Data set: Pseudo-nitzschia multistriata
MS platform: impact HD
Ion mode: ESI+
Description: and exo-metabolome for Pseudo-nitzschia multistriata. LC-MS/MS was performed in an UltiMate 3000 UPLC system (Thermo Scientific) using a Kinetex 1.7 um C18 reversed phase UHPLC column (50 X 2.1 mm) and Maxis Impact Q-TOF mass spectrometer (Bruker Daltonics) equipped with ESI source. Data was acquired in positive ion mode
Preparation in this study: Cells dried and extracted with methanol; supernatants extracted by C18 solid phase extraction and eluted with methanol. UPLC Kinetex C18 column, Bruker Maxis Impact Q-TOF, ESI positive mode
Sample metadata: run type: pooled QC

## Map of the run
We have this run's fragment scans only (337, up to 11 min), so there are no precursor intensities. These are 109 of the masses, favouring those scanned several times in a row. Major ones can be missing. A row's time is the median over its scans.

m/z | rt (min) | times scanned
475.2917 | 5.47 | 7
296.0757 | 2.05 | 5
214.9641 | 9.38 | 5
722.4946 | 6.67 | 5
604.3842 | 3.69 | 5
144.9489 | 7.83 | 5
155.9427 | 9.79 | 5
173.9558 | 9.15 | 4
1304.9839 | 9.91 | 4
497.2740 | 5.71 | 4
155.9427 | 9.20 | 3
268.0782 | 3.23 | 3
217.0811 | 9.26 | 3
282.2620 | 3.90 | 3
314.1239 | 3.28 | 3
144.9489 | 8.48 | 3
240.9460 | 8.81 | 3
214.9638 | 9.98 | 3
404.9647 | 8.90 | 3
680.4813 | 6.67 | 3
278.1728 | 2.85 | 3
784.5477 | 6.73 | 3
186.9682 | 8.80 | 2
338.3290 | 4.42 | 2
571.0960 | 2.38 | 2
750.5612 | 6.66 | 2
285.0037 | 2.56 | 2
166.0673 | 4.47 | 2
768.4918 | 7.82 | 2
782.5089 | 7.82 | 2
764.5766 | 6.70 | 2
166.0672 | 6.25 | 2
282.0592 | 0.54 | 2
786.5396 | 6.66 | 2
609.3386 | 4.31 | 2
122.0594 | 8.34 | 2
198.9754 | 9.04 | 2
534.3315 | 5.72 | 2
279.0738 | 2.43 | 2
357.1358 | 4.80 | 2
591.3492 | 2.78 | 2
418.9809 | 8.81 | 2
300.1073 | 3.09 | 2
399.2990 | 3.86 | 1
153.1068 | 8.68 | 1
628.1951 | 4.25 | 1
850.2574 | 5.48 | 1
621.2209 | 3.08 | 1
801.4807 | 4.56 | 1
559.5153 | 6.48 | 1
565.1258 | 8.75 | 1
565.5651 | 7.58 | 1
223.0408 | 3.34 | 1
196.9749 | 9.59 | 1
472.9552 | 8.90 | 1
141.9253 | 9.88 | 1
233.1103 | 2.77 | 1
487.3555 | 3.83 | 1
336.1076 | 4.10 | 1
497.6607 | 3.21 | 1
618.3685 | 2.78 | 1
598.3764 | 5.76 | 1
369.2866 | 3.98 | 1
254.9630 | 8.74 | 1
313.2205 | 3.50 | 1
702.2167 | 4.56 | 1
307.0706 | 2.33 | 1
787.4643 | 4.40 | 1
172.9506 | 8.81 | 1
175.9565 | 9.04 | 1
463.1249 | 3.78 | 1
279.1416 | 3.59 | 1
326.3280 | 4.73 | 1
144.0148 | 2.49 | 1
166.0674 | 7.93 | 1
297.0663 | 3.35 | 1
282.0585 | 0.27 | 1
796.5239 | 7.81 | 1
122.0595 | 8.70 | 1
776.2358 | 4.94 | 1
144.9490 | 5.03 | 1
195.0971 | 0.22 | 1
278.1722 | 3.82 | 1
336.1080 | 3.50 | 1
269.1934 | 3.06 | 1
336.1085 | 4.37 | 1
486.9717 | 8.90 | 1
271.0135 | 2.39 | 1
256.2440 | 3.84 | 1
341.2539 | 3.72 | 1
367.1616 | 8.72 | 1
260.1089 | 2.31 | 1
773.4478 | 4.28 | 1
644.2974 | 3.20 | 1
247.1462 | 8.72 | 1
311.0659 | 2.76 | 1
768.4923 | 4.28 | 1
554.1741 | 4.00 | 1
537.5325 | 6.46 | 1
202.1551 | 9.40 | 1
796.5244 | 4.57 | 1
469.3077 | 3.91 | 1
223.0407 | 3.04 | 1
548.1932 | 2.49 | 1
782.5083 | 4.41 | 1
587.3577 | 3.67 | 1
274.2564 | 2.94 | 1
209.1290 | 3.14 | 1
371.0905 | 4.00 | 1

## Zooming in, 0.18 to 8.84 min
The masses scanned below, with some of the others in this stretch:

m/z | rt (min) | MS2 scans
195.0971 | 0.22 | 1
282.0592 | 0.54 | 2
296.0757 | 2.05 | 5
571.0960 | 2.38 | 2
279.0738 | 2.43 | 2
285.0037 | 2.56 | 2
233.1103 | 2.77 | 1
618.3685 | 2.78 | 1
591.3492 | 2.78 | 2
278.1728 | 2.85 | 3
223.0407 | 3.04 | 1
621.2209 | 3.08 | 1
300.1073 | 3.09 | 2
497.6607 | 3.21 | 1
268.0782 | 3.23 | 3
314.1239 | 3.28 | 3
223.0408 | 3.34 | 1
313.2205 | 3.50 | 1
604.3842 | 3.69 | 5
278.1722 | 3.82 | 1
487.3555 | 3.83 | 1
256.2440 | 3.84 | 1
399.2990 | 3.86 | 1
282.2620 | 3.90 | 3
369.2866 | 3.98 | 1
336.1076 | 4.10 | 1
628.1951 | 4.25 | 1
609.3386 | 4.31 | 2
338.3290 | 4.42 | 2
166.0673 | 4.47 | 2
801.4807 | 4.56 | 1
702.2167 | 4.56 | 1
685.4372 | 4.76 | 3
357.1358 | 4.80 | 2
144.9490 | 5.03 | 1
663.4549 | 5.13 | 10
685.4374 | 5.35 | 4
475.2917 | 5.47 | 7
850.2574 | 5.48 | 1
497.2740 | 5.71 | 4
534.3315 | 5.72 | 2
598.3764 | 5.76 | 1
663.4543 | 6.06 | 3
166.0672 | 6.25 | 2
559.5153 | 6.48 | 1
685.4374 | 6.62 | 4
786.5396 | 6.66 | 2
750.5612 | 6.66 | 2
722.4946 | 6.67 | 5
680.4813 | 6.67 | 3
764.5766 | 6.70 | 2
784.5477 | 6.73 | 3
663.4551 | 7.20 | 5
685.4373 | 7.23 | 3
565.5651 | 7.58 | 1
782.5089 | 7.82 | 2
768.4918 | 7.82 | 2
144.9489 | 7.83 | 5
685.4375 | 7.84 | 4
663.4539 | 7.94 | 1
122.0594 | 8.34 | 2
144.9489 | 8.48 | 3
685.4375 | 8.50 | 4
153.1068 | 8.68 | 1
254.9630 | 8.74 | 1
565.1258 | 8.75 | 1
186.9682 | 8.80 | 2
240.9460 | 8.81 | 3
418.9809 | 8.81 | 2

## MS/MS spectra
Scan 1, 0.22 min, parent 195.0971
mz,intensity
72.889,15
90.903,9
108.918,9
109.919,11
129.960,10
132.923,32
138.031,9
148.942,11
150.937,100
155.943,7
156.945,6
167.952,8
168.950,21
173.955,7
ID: Likely inorganic or metal-containing ion. Estimated probability 0.80.

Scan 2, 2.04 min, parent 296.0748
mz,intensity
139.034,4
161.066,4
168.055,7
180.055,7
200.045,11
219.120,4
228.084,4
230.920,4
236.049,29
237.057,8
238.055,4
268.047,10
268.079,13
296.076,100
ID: Losses from the precursor: CO to 268.079. Formula: undetermined. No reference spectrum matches.

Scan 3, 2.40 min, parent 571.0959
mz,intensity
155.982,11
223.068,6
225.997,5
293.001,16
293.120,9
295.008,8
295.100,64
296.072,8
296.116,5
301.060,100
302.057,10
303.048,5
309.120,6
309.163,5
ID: Formula: undetermined. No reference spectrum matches.

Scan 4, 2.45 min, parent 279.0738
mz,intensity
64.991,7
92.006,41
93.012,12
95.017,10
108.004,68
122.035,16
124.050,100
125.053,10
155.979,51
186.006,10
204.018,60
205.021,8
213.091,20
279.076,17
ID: Formula: undetermined. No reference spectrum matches.

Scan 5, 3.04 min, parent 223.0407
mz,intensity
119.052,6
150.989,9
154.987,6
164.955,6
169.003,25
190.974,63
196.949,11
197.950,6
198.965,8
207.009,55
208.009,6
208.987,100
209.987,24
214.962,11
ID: Likely inorganic or metal-containing ion. Estimated probability 0.80.

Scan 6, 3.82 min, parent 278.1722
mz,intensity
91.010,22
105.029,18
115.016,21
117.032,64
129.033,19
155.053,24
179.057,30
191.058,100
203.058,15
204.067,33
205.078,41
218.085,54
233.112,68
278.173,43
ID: Formula: undetermined. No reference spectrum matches.

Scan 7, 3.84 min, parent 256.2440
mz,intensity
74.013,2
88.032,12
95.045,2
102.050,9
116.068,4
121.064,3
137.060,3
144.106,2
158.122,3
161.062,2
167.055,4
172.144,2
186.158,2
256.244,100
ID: Formula: undetermined. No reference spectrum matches.

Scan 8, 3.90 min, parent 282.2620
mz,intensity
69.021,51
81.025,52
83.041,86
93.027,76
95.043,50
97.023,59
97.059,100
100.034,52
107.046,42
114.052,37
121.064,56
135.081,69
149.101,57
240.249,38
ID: Formula: undetermined. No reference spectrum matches.

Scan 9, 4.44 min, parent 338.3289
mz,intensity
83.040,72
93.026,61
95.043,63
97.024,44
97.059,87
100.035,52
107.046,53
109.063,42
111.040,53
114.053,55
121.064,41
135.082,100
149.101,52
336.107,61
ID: Formula: undetermined. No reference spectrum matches.

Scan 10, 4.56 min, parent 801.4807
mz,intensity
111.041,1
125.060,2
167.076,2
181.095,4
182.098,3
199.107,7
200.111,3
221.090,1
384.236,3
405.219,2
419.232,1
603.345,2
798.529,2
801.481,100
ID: Formula: undetermined. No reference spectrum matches.

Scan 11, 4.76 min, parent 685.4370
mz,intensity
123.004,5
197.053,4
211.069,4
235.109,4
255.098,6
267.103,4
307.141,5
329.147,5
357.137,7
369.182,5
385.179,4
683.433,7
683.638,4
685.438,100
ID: Composition C42H63NaO4P+; not identified further. This ion alone may not settle the call.

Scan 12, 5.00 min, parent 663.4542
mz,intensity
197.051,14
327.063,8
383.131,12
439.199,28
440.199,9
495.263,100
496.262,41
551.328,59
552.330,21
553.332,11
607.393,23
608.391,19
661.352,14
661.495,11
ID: Composition C42H64O4P+; not identified further. This scan alone may not settle the call.

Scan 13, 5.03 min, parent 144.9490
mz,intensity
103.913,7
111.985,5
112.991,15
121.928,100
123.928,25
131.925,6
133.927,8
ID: Likely inorganic or metal-containing ion. Estimated probability 0.80.

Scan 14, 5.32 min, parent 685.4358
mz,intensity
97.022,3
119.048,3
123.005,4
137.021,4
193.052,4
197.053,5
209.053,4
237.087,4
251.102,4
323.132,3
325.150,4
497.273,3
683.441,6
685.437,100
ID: Composition C42H63NaO4P+; not identified further. This ion alone may not settle the call.

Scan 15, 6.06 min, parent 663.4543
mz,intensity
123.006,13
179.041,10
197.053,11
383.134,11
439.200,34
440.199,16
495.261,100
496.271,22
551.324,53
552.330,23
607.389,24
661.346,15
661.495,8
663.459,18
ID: Composition C42H64O4P+; not identified further.

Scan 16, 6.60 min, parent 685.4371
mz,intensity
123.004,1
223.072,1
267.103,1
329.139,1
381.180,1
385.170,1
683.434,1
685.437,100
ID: Composition C42H63NaO4P+; not identified further. This ion alone may not settle the call.

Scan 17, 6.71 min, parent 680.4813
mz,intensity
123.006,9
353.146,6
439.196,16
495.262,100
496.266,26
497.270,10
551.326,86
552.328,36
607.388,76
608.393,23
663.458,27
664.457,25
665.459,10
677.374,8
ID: Ion formula probably C42H67NO4P+. This scan alone may not settle the call.

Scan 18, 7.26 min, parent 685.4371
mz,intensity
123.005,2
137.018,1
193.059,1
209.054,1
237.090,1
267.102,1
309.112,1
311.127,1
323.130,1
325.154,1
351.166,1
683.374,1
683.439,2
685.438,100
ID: Composition C42H63NaO4P+; not identified further. This ion alone may not settle the call.

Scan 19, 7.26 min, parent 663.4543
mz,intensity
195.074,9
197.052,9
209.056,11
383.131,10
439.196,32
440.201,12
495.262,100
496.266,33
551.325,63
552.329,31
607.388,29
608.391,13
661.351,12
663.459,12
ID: Composition C42H64O4P+; not identified further. This scan alone may not settle the call.

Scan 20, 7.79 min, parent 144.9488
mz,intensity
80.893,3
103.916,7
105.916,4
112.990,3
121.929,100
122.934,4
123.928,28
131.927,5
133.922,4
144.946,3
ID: Likely inorganic or metal-containing ion. Estimated probability 0.80.

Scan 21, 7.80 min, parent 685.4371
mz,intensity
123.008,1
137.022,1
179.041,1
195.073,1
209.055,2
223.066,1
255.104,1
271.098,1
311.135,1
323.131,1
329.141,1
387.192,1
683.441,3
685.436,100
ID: Composition C42H63NaO4P+; not identified further. This ion alone may not settle the call.

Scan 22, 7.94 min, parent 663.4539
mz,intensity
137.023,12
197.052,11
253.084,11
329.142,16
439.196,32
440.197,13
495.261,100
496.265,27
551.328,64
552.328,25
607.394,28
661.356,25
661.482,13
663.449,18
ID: Composition C42H64O4P+; not identified further. Much of the strong signal is not assigned to this ion.

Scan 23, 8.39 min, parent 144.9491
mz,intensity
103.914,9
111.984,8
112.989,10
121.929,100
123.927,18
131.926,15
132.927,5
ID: Likely inorganic or metal-containing ion. Estimated probability 0.80.

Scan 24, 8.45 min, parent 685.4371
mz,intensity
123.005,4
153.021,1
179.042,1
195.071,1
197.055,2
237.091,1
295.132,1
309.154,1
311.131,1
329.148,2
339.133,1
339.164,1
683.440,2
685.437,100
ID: Composition C42H63NaO4P+; not identified further. This ion alone may not settle the call.

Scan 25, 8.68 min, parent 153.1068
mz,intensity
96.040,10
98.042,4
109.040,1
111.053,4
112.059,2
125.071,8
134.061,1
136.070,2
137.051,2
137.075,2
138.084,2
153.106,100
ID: Formula: undetermined. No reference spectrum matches.

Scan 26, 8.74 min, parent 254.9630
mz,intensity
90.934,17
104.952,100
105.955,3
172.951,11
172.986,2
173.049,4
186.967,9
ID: Likely inorganic or metal-containing ion. Estimated probability 0.80.

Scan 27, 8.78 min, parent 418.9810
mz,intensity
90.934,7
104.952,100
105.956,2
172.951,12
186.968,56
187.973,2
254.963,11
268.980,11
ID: Likely inorganic or metal-containing ion. Estimated probability 0.80.

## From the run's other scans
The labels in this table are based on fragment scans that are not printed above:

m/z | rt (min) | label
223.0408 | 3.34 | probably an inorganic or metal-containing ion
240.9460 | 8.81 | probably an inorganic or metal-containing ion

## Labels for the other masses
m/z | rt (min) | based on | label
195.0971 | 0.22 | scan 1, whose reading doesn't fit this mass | no label
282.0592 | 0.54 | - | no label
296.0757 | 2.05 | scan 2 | no label
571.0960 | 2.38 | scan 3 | no label
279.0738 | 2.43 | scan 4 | no label
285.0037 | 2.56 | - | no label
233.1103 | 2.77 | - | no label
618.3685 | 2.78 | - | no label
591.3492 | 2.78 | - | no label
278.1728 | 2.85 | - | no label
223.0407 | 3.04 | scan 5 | probably an inorganic or metal-containing ion
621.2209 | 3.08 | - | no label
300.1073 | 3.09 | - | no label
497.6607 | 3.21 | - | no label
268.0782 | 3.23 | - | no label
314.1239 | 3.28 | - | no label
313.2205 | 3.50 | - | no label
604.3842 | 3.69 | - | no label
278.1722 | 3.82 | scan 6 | no label
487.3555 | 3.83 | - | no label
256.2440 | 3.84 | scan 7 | no label
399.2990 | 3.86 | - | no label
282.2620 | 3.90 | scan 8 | no label
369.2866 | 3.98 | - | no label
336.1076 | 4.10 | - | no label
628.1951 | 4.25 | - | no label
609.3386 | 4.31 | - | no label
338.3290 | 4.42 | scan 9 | no label
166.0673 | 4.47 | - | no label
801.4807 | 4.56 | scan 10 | no label
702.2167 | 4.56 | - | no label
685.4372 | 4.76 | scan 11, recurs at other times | probably C42H63NaO4P+ (perhaps background, or a peak's tail)
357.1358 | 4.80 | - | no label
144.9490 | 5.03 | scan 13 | probably an inorganic or metal-containing ion
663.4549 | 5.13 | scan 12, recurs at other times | probably C42H64O4P+ (perhaps background, or a peak's tail)
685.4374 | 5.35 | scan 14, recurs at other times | probably C42H63NaO4P+ (perhaps background, or a peak's tail)
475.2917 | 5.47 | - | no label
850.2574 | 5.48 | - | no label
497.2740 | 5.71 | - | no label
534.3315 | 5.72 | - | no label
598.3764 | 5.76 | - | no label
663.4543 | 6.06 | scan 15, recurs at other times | probably C42H64O4P+ (perhaps background, or a peak's tail)
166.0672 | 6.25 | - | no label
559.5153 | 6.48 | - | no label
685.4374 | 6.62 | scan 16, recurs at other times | probably C42H63NaO4P+ (perhaps background, or a peak's tail)
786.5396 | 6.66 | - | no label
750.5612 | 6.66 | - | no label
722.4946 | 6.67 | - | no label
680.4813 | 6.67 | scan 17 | tentatively C42H67NO4P+
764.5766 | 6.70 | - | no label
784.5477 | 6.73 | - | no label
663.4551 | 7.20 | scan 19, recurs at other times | probably C42H64O4P+ (perhaps background, or a peak's tail)
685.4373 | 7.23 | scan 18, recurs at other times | probably C42H63NaO4P+ (perhaps background, or a peak's tail)
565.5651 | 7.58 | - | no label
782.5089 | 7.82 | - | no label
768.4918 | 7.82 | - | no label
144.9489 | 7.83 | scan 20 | probably an inorganic or metal-containing ion
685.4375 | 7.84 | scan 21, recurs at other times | probably C42H63NaO4P+ (perhaps background, or a peak's tail)
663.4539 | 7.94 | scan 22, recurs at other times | probably C42H64O4P+ (the spectrum may be mixed) (perhaps background, or a peak's tail)
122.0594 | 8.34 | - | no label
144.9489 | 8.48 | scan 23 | probably an inorganic or metal-containing ion
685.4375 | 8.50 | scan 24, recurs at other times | probably C42H63NaO4P+ (perhaps background, or a peak's tail)
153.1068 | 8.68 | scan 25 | no label
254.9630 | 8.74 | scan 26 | probably an inorganic or metal-containing ion
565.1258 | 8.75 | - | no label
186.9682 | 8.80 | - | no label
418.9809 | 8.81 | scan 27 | probably an inorganic or metal-containing ion